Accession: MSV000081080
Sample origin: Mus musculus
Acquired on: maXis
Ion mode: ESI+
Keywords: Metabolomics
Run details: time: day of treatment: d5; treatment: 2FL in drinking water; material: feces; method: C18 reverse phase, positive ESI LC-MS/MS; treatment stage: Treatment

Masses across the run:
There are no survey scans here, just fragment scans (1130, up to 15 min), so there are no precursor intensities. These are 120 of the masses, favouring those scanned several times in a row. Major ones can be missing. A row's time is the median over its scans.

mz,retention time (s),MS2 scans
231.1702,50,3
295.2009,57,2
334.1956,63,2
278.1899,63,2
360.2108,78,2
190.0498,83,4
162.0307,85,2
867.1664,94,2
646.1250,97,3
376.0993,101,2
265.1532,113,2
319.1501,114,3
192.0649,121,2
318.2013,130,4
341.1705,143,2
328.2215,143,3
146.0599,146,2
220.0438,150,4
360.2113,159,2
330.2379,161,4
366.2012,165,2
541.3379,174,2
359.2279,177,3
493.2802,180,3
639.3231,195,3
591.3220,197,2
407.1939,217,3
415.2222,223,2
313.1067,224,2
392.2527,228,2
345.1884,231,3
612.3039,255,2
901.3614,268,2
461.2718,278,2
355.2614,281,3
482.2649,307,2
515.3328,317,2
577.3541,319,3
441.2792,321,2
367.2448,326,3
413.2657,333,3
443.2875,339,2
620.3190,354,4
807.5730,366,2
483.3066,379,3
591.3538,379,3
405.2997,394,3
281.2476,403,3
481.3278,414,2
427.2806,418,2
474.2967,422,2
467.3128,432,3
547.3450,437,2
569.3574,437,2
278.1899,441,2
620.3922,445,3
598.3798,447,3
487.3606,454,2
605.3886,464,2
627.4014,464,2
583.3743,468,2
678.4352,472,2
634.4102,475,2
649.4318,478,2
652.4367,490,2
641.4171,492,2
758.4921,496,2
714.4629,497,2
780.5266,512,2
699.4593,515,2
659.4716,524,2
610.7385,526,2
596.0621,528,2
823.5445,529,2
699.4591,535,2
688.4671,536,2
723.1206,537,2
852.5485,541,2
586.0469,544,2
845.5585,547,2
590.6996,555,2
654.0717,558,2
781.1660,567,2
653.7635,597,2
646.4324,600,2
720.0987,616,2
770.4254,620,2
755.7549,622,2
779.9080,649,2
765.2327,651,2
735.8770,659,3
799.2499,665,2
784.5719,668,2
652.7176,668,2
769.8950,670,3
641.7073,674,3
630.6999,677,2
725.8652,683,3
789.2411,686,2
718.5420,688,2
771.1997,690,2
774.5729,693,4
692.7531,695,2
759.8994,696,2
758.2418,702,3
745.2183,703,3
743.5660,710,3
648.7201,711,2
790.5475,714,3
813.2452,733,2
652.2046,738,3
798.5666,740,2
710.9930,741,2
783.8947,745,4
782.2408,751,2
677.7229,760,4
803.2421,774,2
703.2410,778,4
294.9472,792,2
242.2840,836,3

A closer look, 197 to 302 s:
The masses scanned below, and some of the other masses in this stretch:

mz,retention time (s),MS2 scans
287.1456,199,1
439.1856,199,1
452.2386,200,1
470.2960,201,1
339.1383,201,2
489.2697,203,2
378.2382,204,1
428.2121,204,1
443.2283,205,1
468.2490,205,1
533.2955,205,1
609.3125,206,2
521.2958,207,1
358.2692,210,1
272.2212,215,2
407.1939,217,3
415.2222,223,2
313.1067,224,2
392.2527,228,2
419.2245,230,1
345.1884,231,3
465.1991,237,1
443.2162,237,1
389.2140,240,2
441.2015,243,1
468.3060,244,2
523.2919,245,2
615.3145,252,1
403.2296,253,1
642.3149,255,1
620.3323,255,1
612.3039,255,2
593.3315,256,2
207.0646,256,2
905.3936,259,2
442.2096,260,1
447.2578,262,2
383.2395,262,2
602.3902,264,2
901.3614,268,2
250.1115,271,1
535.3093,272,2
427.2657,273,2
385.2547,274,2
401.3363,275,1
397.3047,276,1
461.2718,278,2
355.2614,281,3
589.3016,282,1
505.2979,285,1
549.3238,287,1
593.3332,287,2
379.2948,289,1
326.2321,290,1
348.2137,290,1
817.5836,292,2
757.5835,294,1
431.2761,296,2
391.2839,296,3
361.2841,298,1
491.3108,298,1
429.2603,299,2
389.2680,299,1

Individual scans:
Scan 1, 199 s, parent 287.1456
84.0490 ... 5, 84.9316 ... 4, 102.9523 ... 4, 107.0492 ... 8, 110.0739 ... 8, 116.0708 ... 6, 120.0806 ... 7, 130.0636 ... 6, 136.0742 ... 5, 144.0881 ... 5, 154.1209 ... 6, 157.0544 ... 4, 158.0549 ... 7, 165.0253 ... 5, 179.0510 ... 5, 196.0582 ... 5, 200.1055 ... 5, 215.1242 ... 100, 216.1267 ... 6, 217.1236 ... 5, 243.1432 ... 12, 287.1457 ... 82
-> Tentative composition C12H24NaO6+. A better scan would help confirm this.
Peaks: 107.0492 = C7H7O+; 215.1242 = C9H20NaO4+ loss of C3H4O2; 287.1457 = C12H24NaO6+ (precursor)

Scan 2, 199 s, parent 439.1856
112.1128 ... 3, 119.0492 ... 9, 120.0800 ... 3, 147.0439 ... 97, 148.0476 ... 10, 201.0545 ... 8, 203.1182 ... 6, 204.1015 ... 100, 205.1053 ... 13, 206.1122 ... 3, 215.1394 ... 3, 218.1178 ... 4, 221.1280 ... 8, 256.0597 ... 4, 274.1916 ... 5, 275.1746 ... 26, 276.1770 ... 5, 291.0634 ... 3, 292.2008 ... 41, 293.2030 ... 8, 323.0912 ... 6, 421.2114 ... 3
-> C24H27N2O6+; most likely C24H26N2O6 as [M+H]+. No structure assigned. A better scan would help confirm this.
Peaks: 119.0492 = C8H7O+; 147.0439 = C9H7O2+; 201.0545 = C12H9O3+; 203.1182 = C12H15N2O+; 204.1015 = C12H14NO2+; 218.1178 = C13H16NO2+; 221.1280 = C12H17N2O2+; 256.0597 = C14H10NO4+; 275.1746 = C16H23N2O2+; 323.0912 = C19H15O5+

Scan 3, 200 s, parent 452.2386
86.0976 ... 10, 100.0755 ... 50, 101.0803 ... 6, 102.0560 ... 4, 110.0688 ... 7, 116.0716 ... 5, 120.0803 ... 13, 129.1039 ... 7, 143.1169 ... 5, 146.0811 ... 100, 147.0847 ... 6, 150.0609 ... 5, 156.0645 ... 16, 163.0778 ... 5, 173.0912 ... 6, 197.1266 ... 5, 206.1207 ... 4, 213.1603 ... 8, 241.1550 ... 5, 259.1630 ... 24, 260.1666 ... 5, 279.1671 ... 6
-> C22H34N3O7+; most likely C22H33N3O7 as [M+H]+. No structure assigned.
Peaks: 86.0976 = C5H12N+; 100.0755 = C5H10NO+; 102.0560 = C4H8NO2+; 116.0716 = C5H10NO2+; 120.0803 = C8H10N+; 143.1169 = C7H15N2O+; 146.0811 = C6H12NO3+; 156.0645 = C7H10NO3+; 173.0912 = C7H13N2O3+; 213.1603 = C11H21N2O2+; 241.1550 = C12H21N2O3+; 259.1630 = C12H23N2O4+

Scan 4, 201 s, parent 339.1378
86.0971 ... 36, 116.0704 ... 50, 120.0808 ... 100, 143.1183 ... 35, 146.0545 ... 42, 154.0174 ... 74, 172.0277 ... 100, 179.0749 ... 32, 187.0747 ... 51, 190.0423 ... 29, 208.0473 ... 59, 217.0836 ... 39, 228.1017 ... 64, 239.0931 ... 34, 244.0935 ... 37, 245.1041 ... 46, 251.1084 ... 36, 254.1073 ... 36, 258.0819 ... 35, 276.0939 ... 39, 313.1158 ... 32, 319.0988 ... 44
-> By mass alone: 120.0808 C8H10N+, 116.0704 C5H10NO2+, 86.0971 C5H12N+. Often a marker: 120.0808 (phenylalanine immonium), 86.0971 (leucine or isoleucine immonium); isomers are possible. Ranked ion formulas (unconfirmed): C16H23N2O4S+ 0.14. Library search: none.

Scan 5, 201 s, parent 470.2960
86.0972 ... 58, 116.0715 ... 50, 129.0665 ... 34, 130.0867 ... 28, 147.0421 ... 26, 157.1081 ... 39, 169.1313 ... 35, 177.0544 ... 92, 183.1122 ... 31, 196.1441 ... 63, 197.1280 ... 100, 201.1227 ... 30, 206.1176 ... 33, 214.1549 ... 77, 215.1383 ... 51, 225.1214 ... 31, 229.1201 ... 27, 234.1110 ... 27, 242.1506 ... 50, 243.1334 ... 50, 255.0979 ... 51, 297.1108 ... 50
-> C22H40N5O6+; most likely C22H39N5O6 as [M+H]+. No structure assigned. A better scan would help confirm this.
Peaks: 86.0972 = C5H12N+; 116.0715 = C5H10NO2+; 129.0665 = C5H9N2O2+; 130.0867 = C6H12NO2+; 157.1081 = C6H13N4O+; 177.0544 = C10H9O3+; 183.1122 = C9H15N2O2+; 196.1441 = C10H18N3O+; 197.1280 = C10H17N2O2+; 201.1227 = C9H17N2O3+; 206.1176 = C12H16NO2+; 214.1549 = C10H20N3O2+; 215.1383 = C10H19N2O3+; 242.1506 = C11H20N3O3+; 243.1334 = C11H19N2O4+; 255.0979 = C11H15N2O5+

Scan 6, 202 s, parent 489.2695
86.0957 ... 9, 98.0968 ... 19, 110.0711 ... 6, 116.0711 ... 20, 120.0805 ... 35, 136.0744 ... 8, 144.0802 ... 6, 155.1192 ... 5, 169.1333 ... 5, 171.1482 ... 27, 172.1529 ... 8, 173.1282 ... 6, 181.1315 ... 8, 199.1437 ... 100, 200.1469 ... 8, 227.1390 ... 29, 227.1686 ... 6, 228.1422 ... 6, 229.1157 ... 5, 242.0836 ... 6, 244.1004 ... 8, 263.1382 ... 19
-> Tentative composition C25H37N4O6+.
Peaks: 86.0957 = C5H12N+; 98.0968 = C6H12N+; 110.0711 = C5H8N3+; 116.0711 = C5H10NO2+; 120.0805 = C8H10N+; 144.0802 = C10H10N+; 155.1192 = C8H15N2O+; 169.1333 = C9H17N2O+; 171.1482 = C9H19N2O+; 173.1282 = C8H17N2O2+; 199.1437 = C10H19N2O2+; 227.1390 = C11H19N2O3+; 229.1157 = C5H17N4O6+; 263.1382 = C14H19N2O3+

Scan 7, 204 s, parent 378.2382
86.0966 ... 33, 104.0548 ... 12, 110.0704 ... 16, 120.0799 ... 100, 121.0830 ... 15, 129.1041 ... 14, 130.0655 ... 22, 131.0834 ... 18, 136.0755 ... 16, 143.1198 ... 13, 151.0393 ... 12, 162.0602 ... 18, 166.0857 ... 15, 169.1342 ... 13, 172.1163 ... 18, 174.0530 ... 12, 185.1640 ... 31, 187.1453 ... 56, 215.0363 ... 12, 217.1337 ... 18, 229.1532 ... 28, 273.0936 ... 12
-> Tentative composition C20H32N3O4+.
Peaks: 86.0966 = C5H12N+; 110.0704 = C5H8N3+; 120.0799 = C8H10N+; 130.0655 = C9H8N+; 136.0755 = C8H10NO+; 151.0393 = C8H7O3+; 166.0857 = C9H12NO2+; 169.1342 = C9H17N2O+; 185.1640 = C10H21N2O+; 187.1453 = C9H19N2O2+; 217.1337 = C13H17N2O+; 229.1532 = C11H21N2O3+

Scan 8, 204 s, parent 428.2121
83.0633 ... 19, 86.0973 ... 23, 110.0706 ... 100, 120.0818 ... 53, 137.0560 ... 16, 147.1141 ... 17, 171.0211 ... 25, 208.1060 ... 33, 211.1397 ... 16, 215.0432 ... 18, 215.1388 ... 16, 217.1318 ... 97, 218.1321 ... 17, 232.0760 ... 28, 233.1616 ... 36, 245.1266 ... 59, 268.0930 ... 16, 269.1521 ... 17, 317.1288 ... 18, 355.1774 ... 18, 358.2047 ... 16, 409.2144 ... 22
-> By mass alone: 120.0818 C8H10N+, 86.0973 C5H12N+. Often a marker: 120.0818 (phenylalanine immonium), 86.0973 (leucine or isoleucine immonium); isomers are possible. No formula scored well. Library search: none.

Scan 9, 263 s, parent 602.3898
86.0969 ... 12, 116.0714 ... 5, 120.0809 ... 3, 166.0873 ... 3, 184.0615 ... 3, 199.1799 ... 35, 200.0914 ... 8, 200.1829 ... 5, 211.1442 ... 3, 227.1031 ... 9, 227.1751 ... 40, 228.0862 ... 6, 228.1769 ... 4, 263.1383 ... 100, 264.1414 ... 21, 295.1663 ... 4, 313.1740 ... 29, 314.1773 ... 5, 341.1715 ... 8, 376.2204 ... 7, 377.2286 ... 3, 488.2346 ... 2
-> C32H52N5O6+; most likely C32H51N5O6 as [M+H]+. No structure assigned.
Structure candidates for C32H51N5O6 [M+H]+, most likely first: CCC(C)C(N)C(=O)NC(C(=O)NC(C(=O)N1CCCC1C(=O)NC(Cc1ccccc1)C(=O)O)C(C)CC)C(C)CC (in silico) 0.11; other 0.89
Peaks: 86.0969 = C5H12N+; 116.0714 = C5H10NO2+; 199.1799 = C11H23N2O+; 227.1031 = C10H15N2O4+; 227.1751 = C12H23N2O2+; 263.1383 = C14H19N2O3+; 341.1715 = C16H25N2O6+

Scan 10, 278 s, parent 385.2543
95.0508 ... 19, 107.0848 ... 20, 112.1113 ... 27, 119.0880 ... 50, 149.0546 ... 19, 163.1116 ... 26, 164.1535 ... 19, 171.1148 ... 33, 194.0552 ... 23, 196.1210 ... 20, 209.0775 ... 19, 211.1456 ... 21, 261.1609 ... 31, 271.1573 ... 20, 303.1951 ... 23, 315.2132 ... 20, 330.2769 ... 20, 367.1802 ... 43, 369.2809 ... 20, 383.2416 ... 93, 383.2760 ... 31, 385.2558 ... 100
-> By mass alone: 112.1113 C7H14N+. No formula scored well. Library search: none.

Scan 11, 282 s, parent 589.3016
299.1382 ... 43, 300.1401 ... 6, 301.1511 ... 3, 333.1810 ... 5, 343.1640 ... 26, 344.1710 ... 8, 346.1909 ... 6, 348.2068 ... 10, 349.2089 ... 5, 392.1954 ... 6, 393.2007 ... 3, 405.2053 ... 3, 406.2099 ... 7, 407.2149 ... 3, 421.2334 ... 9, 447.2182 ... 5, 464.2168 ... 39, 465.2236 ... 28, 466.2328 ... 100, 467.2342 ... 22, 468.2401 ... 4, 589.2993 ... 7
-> C33H41N4O6+; most likely C33H40N4O6 as [M+H]+. No structure assigned. Likely class: Tetrapyrroles and derivatives.
Structure candidates for C33H40N4O6 [M+H]+, most likely first: CC=C1C(=CC2=NC(=Cc3[nH]c(CC4NC(=O)C(CC)=C4C)c(C)c3CCC(=O)O)C(CCC(=O)O)=C2C)NC(=O)C1C (in silico) 0.13; other 0.87
Peaks: 299.1382 = C17H19N2O3+; 333.1810 = C18H25N2O4+; 346.1909 = C22H24N3O+; 348.2068 = C22H26N3O+; 349.2089 = C14H29N4O6+; 392.1954 = C23H26N3O3+; 421.2334 = C22H33N2O6+; 447.2182 = C28H31O5+; 464.2168 = C26H30N3O5+; 465.2236 = C28H33O6+; 466.2328 = C26H32N3O5+; 589.2993 = C33H41N4O6+ (precursor)

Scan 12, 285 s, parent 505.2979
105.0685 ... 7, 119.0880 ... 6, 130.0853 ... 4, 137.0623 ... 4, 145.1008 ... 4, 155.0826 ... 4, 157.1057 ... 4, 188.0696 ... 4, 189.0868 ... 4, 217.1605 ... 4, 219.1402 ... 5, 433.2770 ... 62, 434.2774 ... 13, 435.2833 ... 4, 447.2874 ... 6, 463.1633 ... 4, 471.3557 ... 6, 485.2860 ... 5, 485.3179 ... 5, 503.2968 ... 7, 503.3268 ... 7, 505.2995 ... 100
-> By mass alone: 145.1008 C11H13+. No formula scored well. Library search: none.

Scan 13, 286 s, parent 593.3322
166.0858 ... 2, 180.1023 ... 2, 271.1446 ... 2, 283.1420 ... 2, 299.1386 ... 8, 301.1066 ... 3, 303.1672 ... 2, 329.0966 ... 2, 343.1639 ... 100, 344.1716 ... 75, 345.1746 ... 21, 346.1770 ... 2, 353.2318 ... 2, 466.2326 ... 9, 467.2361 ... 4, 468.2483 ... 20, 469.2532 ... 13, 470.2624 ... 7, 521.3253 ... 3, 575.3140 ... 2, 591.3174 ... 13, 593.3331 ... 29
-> C33H45N4O6+; most likely C33H44N4O6 as [M+H]+. No structure assigned. Likely class: Tetrapyrroles and derivatives.
Structure candidates for C33H44N4O6 [M+H]+, most likely first: CCC1=C(C)C(=O)NC1CC1=NC(=Cc2[nH]c(CC3NC(=O)C(CC)C3C)c(C)c2CCC(=O)O)C(CCC(=O)O)=C1C (in silico) 0.12; CCC=C(C)C(Cc1[nH]c(C=C2N=C(CC3NC(=O)C(C)=C3CC)C(C)=C2CCC(=O)O)c(CCC(=O)O)c1C)NC=O 0.04; other 0.84
Peaks: 299.1386 = C17H19N2O3+; 466.2326 = C26H32N3O5+; 468.2483 = C26H34N3O5+; 470.2624 = C26H36N3O5+; 593.3331 = C33H45N4O6+ (precursor)

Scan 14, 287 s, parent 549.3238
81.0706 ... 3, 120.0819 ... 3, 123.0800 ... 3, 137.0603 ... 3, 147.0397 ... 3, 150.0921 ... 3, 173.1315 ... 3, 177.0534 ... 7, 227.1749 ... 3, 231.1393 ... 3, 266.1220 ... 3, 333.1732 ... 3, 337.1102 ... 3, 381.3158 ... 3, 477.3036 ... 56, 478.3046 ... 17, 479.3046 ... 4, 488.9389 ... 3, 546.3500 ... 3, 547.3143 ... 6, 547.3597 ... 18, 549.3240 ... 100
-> By mass alone: 120.0819 C8H10N+, 81.0706 C6H9+. No formula scored well. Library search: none.

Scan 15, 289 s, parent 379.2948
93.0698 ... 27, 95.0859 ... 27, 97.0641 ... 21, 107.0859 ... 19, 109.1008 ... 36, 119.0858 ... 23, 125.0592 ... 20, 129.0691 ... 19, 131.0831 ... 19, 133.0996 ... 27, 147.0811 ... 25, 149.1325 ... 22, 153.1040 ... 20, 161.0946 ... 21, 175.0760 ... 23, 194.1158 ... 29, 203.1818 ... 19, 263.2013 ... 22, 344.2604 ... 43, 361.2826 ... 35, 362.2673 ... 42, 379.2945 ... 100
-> The ion is C22H39N2O3+.
Peaks: 93.0698 = C7H9+; 95.0859 = C7H11+; 97.0641 = C6H9O+; 107.0859 = C8H11+; 109.1008 = C8H13+; 119.0858 = C9H11+; 125.0592 = C7H9O2+; 129.0691 = C10H9+; 147.0811 = C10H11O+; 149.1325 = C11H17+; 175.0760 = C11H11O2+; 263.2013 = C17H27O2+; 344.2604 = C22H34NO2+ loss of H2O + NH3; 361.2826 = C22H37N2O2+ loss of H2O; 362.2673 = C22H36NO3+ loss of NH3; 379.2945 = C22H39N2O3+ (precursor)

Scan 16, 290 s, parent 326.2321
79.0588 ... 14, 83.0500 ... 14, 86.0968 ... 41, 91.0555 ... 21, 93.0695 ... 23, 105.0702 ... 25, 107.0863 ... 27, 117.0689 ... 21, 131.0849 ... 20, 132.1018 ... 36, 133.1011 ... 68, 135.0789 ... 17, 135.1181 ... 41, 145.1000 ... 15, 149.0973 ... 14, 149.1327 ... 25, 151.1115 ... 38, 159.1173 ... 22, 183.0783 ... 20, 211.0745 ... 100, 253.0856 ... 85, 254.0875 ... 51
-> Tentative composition C18H32NO4+.
Peaks: 83.0500 = C5H7O+; 86.0968 = C5H12N+; 91.0555 = C7H7+; 93.0695 = C7H9+; 105.0702 = C8H9+; 107.0863 = C8H11+; 117.0689 = C9H9+; 131.0849 = C10H11+; 132.1018 = C6H14NO2+; 133.1011 = C10H13+; 135.1181 = C10H15+; 145.1000 = C11H13+; 149.0973 = C10H13O+; 149.1327 = C11H17+; 151.1115 = C10H15O+; 159.1173 = C12H15+

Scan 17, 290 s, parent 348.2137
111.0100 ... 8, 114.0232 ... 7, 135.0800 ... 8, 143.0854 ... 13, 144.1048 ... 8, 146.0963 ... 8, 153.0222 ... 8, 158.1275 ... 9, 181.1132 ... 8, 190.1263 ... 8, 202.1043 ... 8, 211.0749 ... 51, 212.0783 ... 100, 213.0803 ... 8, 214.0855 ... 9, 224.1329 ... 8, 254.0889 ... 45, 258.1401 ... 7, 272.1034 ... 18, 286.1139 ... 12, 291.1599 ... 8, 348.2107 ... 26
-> Tentative composition C18H31NNaO4+. Another ion of the same compound would help confirm this. Much of the strong signal is not assigned to this ion.

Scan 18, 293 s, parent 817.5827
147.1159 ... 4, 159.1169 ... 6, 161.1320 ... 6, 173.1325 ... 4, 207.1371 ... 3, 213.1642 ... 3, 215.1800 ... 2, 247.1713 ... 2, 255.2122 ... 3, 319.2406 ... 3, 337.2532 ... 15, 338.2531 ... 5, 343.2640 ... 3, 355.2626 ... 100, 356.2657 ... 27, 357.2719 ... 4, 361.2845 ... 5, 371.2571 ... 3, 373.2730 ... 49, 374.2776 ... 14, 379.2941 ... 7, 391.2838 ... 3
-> The ion is C48H81O10+.
Peaks: 159.1169 = C12H15+; 161.1320 = C12H17+; 173.1325 = C13H17+; 337.2532 = C24H33O+; 355.2626 = C24H35O2+; 373.2730 = C24H37O3+

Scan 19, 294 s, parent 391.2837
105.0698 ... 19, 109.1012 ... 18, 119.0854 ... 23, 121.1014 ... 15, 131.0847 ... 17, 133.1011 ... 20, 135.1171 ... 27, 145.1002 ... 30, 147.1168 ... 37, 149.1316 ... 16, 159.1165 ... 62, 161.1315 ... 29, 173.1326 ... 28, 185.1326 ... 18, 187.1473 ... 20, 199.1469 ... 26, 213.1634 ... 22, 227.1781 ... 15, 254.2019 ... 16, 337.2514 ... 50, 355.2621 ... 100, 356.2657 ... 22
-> C24H39O4+; most likely C24H38O4 as [M+H]+. No structure assigned.
Structure candidates, most likely first: CC(CCC(=O)O)C1CCC2C3CC(=O)C4CC(O)CCC4(C)C3CCC12C as [M+H]+ 0.16; 3beta,7beta-Dihydroxychol-5-en-24-oic Acid, CC(CCC(=O)O)C1CCC2C3C(O)C=C4CC(O)CCC4(C)C3CCC12C as [M+H]+ 0.06; Muricholic acid, CC(CCC(=O)O)C1CCC2C3C(O)C(O)C4CC(O)CCC4(C)C3CCC12C as [M+H-H2O]+ 0.04; 12alpha-hydroxy-3-oxo-5beta-cholan-24-oate, CC(CCC(=O)O)C1CCC2C3CCC4CC(=O)CCC4(C)C3CC(O)C12C as [M+H]+ 0.04; other 0.70
Peaks: 105.0698 = C8H9+; 109.1012 = C8H13+; 119.0854 = C9H11+; 121.1014 = C9H13+; 131.0847 = C10H11+; 133.1011 = C10H13+; 135.1171 = C10H15+; 145.1002 = C11H13+; 147.1168 = C11H15+; 149.1316 = C11H17+; 159.1165 = C12H15+; 161.1315 = C12H17+; 173.1326 = C13H17+; 185.1326 = C14H17+; 187.1473 = C14H19+; 199.1469 = C15H19+; 213.1634 = C16H21+; 227.1781 = C17H23+; 337.2514 = C24H33O+ loss of 3 H2O; 355.2621 = C24H35O2+ loss of 2 H2O

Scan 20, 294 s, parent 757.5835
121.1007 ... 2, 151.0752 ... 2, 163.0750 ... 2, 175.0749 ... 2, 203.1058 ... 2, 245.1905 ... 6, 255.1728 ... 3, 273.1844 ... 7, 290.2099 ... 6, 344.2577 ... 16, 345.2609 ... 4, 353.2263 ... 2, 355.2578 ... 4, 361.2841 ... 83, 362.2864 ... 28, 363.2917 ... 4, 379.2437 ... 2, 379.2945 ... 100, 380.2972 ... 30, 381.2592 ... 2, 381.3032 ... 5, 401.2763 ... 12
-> Tentative composition C44H77N4O6+.
Peaks: 245.1905 = C17H25O+; 273.1844 = C18H25O2+; 344.2577 = C22H34NO2+; 361.2841 = C22H37N2O2+; 401.2763 = C19H37N4O5+

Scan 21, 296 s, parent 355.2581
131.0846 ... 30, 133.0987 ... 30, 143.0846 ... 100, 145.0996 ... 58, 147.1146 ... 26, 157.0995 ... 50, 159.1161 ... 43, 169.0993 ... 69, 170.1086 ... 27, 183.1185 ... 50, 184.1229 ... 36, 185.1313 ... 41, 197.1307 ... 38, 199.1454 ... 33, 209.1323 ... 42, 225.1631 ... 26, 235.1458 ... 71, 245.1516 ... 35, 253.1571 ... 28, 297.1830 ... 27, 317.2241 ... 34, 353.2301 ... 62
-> Tentative composition C22H36NaO2+. A better scan would help confirm this.
Peaks: 131.0846 = C10H11+; 143.0846 = C11H11+; 159.1161 = C12H15+; 253.1571 = C16H22NaO+; 297.1830 = C18H26NaO2+ loss of C4H10

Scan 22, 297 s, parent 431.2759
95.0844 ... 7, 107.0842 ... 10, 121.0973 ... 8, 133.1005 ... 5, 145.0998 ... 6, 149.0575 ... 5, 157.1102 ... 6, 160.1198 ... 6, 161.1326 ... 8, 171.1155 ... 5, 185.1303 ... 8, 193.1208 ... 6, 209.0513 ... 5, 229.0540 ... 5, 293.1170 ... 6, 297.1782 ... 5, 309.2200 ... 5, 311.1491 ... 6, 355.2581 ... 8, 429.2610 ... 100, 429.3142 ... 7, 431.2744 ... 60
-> The ion is C24H40NaO5+. A better scan would help confirm this.

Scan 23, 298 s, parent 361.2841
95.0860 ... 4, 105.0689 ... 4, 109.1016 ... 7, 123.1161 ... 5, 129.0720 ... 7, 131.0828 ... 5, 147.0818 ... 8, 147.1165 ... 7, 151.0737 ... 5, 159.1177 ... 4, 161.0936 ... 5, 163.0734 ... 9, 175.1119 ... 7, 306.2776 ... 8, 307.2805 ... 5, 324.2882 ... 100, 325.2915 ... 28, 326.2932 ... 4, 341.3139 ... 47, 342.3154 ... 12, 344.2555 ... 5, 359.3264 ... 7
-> The ion is C22H37N2O2+. A better scan would help confirm this. Much of the strong signal is not assigned to this ion.

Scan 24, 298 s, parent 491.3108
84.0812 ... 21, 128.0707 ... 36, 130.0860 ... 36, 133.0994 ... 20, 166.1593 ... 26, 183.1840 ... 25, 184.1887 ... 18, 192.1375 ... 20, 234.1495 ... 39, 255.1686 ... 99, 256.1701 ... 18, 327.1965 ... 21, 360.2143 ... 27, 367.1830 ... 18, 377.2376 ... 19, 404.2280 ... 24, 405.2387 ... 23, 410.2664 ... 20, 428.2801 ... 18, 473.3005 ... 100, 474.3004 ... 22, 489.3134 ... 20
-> C27H43N2O6+; most likely C27H42N2O6 as [M+H]+. No structure assigned.
Peaks: 84.0812 = C5H10N+; 128.0707 = C6H10NO2+; 130.0860 = C6H12NO2+; 166.1593 = C11H20N+; 183.1840 = C11H23N2+; 192.1375 = C12H18NO+; 234.1495 = C14H20NO2+; 255.1686 = C13H23N2O3+; 327.1965 = C21H27O3+; 360.2143 = C21H30NO4+; 405.2387 = C22H33N2O5+ loss of C5H10O; 428.2801 = C26H38NO4+ loss of CH5NO2; 473.3005 = C27H41N2O5+ loss of H2O

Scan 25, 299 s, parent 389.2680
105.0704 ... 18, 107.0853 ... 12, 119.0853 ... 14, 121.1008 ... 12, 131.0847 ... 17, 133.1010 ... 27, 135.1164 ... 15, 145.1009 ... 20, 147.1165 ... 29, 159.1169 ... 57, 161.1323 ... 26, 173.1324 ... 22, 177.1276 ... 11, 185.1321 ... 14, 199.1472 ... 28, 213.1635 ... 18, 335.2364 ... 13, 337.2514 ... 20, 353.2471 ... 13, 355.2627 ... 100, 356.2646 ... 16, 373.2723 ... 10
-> The ion is C24H37O4+.
Peaks: 105.0704 = C8H9+; 107.0853 = C8H11+; 119.0853 = C9H11+; 121.1008 = C9H13+; 131.0847 = C10H11+; 133.1010 = C10H13+; 135.1164 = C10H15+; 145.1009 = C11H13+; 147.1165 = C11H15+; 159.1169 = C12H15+; 161.1323 = C12H17+; 173.1324 = C13H17+; 177.1276 = C12H17O+; 185.1321 = C14H17+; 199.1472 = C15H19+; 213.1635 = C16H21+; 335.2364 = C24H31O+ loss of 3 H2O; 353.2471 = C24H33O2+ loss of 2 H2O

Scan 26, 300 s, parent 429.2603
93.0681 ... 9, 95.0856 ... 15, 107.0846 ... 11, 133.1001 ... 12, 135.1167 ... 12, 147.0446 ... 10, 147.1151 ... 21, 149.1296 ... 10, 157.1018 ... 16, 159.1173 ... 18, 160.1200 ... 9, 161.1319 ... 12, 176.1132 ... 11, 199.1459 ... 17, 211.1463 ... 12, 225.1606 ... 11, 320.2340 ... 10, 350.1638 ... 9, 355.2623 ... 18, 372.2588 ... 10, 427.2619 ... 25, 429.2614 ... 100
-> Tentative composition C24H38NaO5+.
Peaks: 95.0856 = C7H11+; 107.0846 = C8H11+; 133.1001 = C10H13+; 135.1167 = C10H15+; 147.0446 = C9H7O2+; 157.1018 = C12H13+; 159.1173 = C12H15+; 161.1319 = C12H17+; 429.2614 = C24H38NaO5+ (precursor)

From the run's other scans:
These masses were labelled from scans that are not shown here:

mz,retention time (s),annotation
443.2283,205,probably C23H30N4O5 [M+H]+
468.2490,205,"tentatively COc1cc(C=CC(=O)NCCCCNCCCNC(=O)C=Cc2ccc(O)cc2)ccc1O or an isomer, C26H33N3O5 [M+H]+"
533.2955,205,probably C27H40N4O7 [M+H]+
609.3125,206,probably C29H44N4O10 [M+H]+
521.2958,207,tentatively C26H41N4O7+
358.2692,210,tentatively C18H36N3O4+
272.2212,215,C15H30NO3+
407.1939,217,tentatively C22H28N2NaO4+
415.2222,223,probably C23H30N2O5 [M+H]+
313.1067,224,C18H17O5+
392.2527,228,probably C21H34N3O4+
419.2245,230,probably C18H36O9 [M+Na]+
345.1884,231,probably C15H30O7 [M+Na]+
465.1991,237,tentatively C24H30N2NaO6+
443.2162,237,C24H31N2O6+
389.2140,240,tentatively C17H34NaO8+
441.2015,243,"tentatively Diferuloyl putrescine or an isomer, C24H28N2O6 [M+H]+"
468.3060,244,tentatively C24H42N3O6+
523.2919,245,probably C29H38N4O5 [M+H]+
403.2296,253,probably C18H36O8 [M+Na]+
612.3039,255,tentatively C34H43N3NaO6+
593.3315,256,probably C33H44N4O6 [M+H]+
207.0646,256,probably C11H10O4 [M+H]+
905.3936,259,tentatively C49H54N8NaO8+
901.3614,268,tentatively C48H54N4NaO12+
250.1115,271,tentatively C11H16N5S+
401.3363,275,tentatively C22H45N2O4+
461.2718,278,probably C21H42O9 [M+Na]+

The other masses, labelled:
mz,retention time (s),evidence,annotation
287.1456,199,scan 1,tentatively C12H24NaO6+
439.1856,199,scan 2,probably C24H26N2O6 [M+H]+
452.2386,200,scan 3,probably C22H33N3O7 [M+H]+
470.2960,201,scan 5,probably C22H39N5O6 [M+H]+
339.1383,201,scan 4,unknown
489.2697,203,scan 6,tentatively C25H37N4O6+
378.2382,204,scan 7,tentatively C20H32N3O4+
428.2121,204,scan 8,unknown
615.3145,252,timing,probably [M+Na]+ of the molecule that gives 593.3315 (C33H44N4O6)
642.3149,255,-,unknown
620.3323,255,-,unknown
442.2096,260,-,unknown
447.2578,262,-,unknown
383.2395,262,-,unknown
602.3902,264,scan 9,probably C32H51N5O6 [M+H]+
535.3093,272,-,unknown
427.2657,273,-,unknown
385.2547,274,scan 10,unknown
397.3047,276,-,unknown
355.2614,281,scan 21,tentatively C22H36NaO2+
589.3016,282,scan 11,probably C33H40N4O6 [M+H]+
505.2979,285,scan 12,unknown
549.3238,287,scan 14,unknown
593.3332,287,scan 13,probably C33H44N4O6 [M+H]+
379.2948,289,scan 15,C22H39N2O3+
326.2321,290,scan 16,tentatively C18H32NO4+
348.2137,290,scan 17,tentatively C18H31NNaO4+ (the spectrum may be mixed)
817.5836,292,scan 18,C48H81O10+
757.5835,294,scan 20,tentatively C44H77N4O6+
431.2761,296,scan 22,probably C24H40NaO5+
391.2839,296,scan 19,probably C24H38O4 [M+H]+
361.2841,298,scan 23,probably C22H37N2O2+ (the spectrum may be mixed)
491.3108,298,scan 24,probably C27H42N2O6 [M+H]+
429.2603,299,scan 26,tentatively C24H38NaO5+
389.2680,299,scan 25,C24H37O4+

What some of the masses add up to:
- At 256 s, 2 masses probably come from one molecule, C33H44N4O6: 593.3315 [M+H]+ and 615.3145 [M+Na]+.